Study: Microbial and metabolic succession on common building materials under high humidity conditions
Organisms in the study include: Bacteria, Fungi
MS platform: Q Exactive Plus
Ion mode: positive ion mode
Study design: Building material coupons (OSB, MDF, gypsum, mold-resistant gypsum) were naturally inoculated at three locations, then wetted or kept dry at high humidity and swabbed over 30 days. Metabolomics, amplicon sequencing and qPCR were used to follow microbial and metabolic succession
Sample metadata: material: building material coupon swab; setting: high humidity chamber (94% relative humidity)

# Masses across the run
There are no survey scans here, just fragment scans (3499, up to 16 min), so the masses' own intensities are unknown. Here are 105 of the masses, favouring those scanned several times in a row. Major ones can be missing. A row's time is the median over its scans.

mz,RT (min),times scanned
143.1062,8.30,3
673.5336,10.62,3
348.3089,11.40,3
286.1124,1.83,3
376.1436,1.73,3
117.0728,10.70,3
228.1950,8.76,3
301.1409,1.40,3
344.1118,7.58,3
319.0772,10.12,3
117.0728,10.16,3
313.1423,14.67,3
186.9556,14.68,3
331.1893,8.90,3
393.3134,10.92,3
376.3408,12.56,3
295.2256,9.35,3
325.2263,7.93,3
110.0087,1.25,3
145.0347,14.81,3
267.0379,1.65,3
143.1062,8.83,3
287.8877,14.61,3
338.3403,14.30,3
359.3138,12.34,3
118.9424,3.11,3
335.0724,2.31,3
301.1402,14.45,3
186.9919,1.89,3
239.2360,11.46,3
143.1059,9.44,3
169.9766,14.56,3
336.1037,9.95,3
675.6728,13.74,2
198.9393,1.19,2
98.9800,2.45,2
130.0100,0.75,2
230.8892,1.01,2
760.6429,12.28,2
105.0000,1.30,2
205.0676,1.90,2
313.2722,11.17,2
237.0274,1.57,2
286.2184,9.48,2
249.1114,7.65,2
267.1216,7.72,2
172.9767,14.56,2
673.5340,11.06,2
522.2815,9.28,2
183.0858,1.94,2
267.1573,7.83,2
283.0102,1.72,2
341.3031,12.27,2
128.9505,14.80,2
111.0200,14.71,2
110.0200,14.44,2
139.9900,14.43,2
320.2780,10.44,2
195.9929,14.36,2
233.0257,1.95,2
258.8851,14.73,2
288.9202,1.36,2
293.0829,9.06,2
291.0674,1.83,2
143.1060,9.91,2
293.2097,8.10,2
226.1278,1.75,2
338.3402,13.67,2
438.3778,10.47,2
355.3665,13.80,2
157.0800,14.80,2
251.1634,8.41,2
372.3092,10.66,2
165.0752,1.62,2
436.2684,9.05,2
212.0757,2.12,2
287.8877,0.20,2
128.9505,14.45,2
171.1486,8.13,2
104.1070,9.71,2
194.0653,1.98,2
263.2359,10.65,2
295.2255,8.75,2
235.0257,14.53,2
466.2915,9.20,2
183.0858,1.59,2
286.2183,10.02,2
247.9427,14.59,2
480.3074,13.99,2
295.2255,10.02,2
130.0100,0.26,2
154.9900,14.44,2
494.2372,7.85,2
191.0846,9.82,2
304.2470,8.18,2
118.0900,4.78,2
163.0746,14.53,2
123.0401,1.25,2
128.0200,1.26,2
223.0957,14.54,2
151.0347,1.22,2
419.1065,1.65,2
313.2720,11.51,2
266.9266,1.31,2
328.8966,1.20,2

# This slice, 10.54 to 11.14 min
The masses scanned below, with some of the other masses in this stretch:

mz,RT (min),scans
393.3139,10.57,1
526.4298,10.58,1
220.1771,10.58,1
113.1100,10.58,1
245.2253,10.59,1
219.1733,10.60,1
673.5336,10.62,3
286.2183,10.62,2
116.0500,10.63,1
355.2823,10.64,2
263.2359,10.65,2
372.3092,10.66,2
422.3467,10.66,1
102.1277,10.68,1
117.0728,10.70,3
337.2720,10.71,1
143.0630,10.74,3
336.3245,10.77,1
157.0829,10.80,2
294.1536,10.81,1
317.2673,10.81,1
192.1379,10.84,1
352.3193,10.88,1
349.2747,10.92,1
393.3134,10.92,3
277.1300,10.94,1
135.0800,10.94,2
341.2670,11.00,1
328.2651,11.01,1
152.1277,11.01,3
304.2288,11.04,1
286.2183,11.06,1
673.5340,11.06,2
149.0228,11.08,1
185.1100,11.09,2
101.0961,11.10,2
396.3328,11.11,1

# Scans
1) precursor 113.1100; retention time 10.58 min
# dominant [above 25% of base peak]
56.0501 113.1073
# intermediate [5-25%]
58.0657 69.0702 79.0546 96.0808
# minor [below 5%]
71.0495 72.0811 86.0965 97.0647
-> No formula scored well. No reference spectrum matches.

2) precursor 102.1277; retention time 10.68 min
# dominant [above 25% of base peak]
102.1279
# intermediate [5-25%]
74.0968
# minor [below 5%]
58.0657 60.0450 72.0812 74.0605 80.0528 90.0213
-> Ion C6H16N+, likely [M+H]+ of C6H15N; structure open. Likely class: Organonitrogen compounds.
Candidates for C6H15N [M+H]+, with the chance of each: 0.56 Triethylamine, CCN(CC)CC | 0.44 none of these
Peak formulas, by exact mass: 102.1279 C6H16N+ precursor | 74.0968 C4H12N+ loss of C2H4 | 72.0812 C4H10N+ loss of C2H6 | 58.0657 C3H8N+ loss of C3H8

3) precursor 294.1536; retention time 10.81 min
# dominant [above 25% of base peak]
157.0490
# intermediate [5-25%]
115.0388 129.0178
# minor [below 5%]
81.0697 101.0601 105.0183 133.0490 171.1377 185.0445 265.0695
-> Likely Triethyl citrate, CCOC(=O)CC(O)(CC(=O)OCC)C(=O)OCC (C12H20O7, [M+NH4]+).
Candidates for C12H20O7 [M+NH4]+, with the chance of each: 0.86 Triethyl citrate, CCOC(=O)CC(O)(CC(=O)OCC)C(=O)OCC | 0.14 none of these
Peak formulas, by exact mass: 157.0490 C7H9O4+ | 133.0490 C5H9O4+ | 129.0178 C5H5O4+ | 115.0388 C5H7O3+ | 105.0183 C3H5O4+

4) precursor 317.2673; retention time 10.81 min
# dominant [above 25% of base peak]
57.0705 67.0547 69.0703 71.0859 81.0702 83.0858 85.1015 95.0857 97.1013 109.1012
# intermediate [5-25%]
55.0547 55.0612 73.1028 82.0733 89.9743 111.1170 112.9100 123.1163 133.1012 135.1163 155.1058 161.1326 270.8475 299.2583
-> A weak lead: MG 15:0, C18H36O4, [M+H]+.
Peak formulas, by exact mass: 299.2583 C18H35O3+ loss of H2O | 161.1326 C12H17+ | 155.1058 C9H15O2+ | 135.1163 C10H15+ | 133.1012 C10H13+ | 123.1163 C9H15+ | 111.1170 C8H15+ | 109.1012 C8H13+ | 97.1013 C7H13+ | 95.0857 C7H11+ | 85.1015 C6H13+ | 83.0858 C6H11+ | 81.0702 C6H9+ | 71.0859 C5H11+ | 69.0703 C5H9+ | 67.0547 C5H7+ | 57.0705 C4H9+ | 55.0547 C4H7+

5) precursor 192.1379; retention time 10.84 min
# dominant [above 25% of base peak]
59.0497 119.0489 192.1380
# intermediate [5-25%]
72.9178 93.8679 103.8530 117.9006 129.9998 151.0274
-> Ion formula C12H18NO+; adduct and structure open. Likely class: Benzene and substituted derivatives. A better scan would help confirm this.
Peak formulas, by exact mass: 192.1380 C12H18NO+ precursor | 119.0489 C8H7O+ loss of C4H11N | 59.0497 C3H7O+

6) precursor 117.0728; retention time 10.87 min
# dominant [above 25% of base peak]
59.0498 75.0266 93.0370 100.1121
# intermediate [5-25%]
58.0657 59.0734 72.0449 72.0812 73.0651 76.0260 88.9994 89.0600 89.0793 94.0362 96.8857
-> Mass differences fit C3H6 to 75.0266. No formula scored well. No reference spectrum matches.

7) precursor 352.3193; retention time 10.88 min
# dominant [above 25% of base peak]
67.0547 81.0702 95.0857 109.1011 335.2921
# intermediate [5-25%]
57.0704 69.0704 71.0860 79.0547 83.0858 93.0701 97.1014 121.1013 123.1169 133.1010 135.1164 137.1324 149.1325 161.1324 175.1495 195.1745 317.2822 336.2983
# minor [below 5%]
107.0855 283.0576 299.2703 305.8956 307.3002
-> A weak lead: FA 22:3, C22H38O2, [M+NH4]+.
Peak formulas, by exact mass: 307.3002 C21H39O+ loss of CH3NO | 195.1745 C13H23O+ | 161.1324 C12H17+ | 149.1325 C11H17+ | 137.1324 C10H17+ | 135.1164 C10H15+ | 133.1010 C10H13+ | 123.1169 C9H15+ | 121.1013 C9H13+ | 109.1011 C8H13+ | 107.0855 C8H11+ | 97.1014 C7H13+ | 95.0857 C7H11+ | 93.0701 C7H9+ | 83.0858 C6H11+ | 81.0702 C6H9+ | 79.0547 C6H7+ | 71.0860 C5H11+ | 69.0704 C5H9+ | 67.0547 C5H7+ | 57.0704 C4H9+

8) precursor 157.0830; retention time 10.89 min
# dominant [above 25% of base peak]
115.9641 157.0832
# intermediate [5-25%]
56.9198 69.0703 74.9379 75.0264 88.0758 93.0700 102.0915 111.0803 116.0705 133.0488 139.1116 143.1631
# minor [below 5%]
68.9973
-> Ion formula C6H14NaO3+; adduct and structure open. Another ion of the same compound would help confirm this.

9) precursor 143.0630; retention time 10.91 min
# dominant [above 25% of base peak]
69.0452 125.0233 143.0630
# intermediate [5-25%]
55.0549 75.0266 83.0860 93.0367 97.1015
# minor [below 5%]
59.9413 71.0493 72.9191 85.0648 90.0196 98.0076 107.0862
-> Ion C6H11N2S+, likely [M+H]+ of C6H10N2S; structure open. A better scan would help confirm this.
Candidates for C6H10N2S [M+H]+, with the chance of each: 0.17 3-imidazol-1-ylpropane-1-thiol, SCCCn1ccnc1 | 0.83 none of these
Peak formulas, by exact mass: 143.0630 C6H11N2S+ precursor | 83.0860 C6H11+ loss of N2S | 75.0266 C3H7S+ loss of C3H4N2 | 69.0452 C3H5N2+ loss of C3H6S | 55.0549 C4H7+ loss of C2H4N2S

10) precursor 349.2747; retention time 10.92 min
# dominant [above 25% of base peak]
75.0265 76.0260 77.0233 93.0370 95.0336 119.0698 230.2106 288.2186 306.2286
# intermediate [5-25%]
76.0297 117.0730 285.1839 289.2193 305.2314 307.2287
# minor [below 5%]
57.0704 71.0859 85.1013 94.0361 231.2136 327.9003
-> Mass differences fit C3H6 to 307.2287. Low-mass fragments fit 119.0698 C5H11O3+, 77.0233 C2H5O3+. No formula scored well. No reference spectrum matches.

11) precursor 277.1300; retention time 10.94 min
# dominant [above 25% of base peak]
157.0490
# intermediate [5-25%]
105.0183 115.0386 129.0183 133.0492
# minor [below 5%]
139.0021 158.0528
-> Low-mass fragments fit 115.0386 C5H7O3+, 105.0183 C3H5O4+. No formula scored well. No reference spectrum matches.

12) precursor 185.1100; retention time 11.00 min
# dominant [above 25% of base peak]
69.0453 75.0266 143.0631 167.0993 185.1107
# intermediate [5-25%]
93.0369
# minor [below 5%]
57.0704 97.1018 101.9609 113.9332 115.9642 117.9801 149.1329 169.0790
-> Mass differences fit H2O to 167.0993, C3H6 to 143.0631. Low-mass fragments fit 69.0453 C3H5N2+. No formula scored well. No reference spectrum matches.

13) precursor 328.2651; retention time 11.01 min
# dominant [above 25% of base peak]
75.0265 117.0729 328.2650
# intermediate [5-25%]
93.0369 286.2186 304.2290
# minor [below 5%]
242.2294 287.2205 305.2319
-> Mass differences fit C3H6 to 286.2186. Ranked ion formulas (unconfirmed): C19H38NOS+, score 0.35. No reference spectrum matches.

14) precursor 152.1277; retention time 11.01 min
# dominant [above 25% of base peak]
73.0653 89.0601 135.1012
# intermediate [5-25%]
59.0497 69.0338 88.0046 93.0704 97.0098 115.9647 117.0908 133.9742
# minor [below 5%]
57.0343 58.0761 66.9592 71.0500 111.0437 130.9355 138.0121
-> Likely 2-(2-Ethoxyethoxy)ethanol, CCOCCOCCO (C6H14O3, [M+NH4]+).
Candidates for C6H14O3 [M+NH4]+, with the chance of each: 0.78 2-(2-Ethoxyethoxy)ethanol, CCOCCOCCO | 0.22 none of these
Peak formulas, by exact mass: 135.1012 C6H15O3+ loss of NH3 | 117.0908 C6H13O2+ loss of H2O + NH3 | 89.0601 C4H9O2+ | 73.0653 C4H9O+ from *CCOCC | 71.0500 C4H7O+ | 69.0338 C4H5O+ | 59.0497 C3H7O+

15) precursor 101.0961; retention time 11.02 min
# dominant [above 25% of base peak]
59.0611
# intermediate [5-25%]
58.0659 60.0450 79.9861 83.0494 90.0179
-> Ion formula probably C6H13O+. A better scan would help confirm this. Much of the strong signal is not assigned to this ion.

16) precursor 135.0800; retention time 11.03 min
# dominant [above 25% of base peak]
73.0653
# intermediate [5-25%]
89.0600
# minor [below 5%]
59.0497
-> Ion formula C9H11O+; adduct and structure open.

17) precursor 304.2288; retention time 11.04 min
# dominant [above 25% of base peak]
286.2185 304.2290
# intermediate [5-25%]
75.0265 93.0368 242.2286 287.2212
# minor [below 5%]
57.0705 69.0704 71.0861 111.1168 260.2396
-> Mass differences fit H2O to 286.2185. Ranked ion formulas (unconfirmed): C16H34NO2S+, score 0.38. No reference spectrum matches.

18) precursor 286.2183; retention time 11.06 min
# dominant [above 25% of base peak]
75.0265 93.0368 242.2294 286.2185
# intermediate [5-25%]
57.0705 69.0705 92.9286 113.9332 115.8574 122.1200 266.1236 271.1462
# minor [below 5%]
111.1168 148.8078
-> Ranked ion formulas (unconfirmed): C16H32NOS+, score 0.61. Top candidate: [M+H]+ of C16H31NOS. If C16H32NOS+: fragments: 111.1168 C8H15+, 93.0368 C3H9OS+, 75.0265 C3H7S+, 69.0705 C5H9+, 57.0705 C4H9+. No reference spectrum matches.

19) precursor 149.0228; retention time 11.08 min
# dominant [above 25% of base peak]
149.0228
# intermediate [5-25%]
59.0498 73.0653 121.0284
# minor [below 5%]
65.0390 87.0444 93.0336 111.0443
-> Ion formula C8H5O3+; adduct and structure open.

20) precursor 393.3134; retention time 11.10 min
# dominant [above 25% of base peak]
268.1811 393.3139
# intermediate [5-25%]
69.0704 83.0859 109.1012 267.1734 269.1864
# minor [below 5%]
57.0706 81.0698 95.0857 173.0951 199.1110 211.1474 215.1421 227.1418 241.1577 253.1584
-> [M+H]+ of C28H40O; best candidate, uncertain: Ergosta-4,6,8(14),22-tetraen-3-one, CC(C)C(C)C=CC(C)C1CCC2=C3C=CC4=CC(=O)CCC4(C)C3CCC21C.
Candidates for C28H40O [M+H]+, with the chance of each: 0.67 Ergosta-4,6,8(14),22-tetraen-3-one, CC(C)C(C)C=CC(C)C1CCC2=C3C=CC4=CC(=O)CCC4(C)C3CCC21C | 0.33 none of these
Peak formulas, by exact mass: 393.3139 C28H41O+ precursor | 268.1811 C19H24O+• | 267.1734 C19H23O+ | 253.1584 C18H21O+ | 199.1110 C14H15O+ | 109.1012 C8H13+ | 83.0859 C6H11+ | 69.0704 C5H9+

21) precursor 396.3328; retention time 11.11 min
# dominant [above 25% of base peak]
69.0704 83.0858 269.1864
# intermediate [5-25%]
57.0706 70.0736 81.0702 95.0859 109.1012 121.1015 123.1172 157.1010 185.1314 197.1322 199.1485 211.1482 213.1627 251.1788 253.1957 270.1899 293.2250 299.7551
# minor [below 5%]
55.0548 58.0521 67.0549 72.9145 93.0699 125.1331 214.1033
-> Ion formula probably C28H43O+. What was isolated is the M+1 isotope of that ion.

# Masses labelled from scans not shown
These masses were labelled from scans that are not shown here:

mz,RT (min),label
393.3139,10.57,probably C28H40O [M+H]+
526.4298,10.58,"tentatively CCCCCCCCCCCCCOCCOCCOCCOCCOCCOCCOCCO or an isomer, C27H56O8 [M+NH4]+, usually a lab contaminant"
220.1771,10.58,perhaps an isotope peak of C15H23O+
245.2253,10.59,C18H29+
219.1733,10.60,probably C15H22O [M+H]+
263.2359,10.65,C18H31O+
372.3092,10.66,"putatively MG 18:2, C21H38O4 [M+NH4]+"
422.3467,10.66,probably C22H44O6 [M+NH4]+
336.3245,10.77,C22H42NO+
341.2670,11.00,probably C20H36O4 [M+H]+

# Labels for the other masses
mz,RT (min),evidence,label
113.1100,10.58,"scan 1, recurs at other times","not assigned (perhaps background, or a peak's tail)"
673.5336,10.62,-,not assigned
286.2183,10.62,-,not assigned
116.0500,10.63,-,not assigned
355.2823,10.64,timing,probably [M+H]+ of the molecule that gives 372.3092 (putatively MG 18:2)
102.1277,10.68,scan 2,probably C6H15N [M+H]+
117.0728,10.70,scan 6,not assigned
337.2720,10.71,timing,probably [M+H-H2O]+ of the molecule that gives 372.3092 (putatively MG 18:2)
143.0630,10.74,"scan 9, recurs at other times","probably C6H10N2S [M+H]+ (perhaps background, or a peak's tail)"
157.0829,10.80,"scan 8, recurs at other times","probably C6H14NaO3+ (perhaps background, or a peak's tail)"
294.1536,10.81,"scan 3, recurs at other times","likely Triethyl citrate, C12H20O7 [M+NH4]+, usually a lab contaminant (perhaps background, or a peak's tail)"
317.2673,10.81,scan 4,"tentatively MG 15:0, C18H36O4 [M+H]+"
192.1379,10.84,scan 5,probably C12H18NO+
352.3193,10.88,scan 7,"tentatively FA 22:3, C22H38O2 [M+NH4]+"
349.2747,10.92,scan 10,not assigned
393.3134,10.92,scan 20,"tentatively Ergosta-4,6,8(14),22-tetraen-3-one, C28H40O [M+H]+"
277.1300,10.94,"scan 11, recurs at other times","not assigned (perhaps background, or a peak's tail)"
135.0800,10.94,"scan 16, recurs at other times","probably C9H11O+ (perhaps background, or a peak's tail)"
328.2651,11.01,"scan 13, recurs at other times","not assigned (perhaps background, or a peak's tail)"
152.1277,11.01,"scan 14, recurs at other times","likely 2-(2-Ethoxyethoxy)ethanol, C6H14O3 [M+NH4]+, usually a lab contaminant (perhaps background, or a peak's tail)"
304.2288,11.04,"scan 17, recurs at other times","not assigned (perhaps background, or a peak's tail)"
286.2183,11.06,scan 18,not assigned
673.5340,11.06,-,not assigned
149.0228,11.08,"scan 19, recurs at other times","probably C8H5O3+ (perhaps background, or a peak's tail)"
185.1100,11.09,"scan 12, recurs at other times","not assigned (perhaps background, or a peak's tail)"
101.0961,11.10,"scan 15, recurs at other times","tentatively C6H13O+ (the spectrum may be mixed) (perhaps background, or a peak's tail)"
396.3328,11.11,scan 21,perhaps an isotope peak of C28H43O+

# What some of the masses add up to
- At 10.66 min, 3 masses probably come from one molecule, putatively MG 18:2 (C21H38O4): 372.3092 [M+NH4]+, 355.2823 [M+H]+ and 337.2720 [M+H-H2O]+.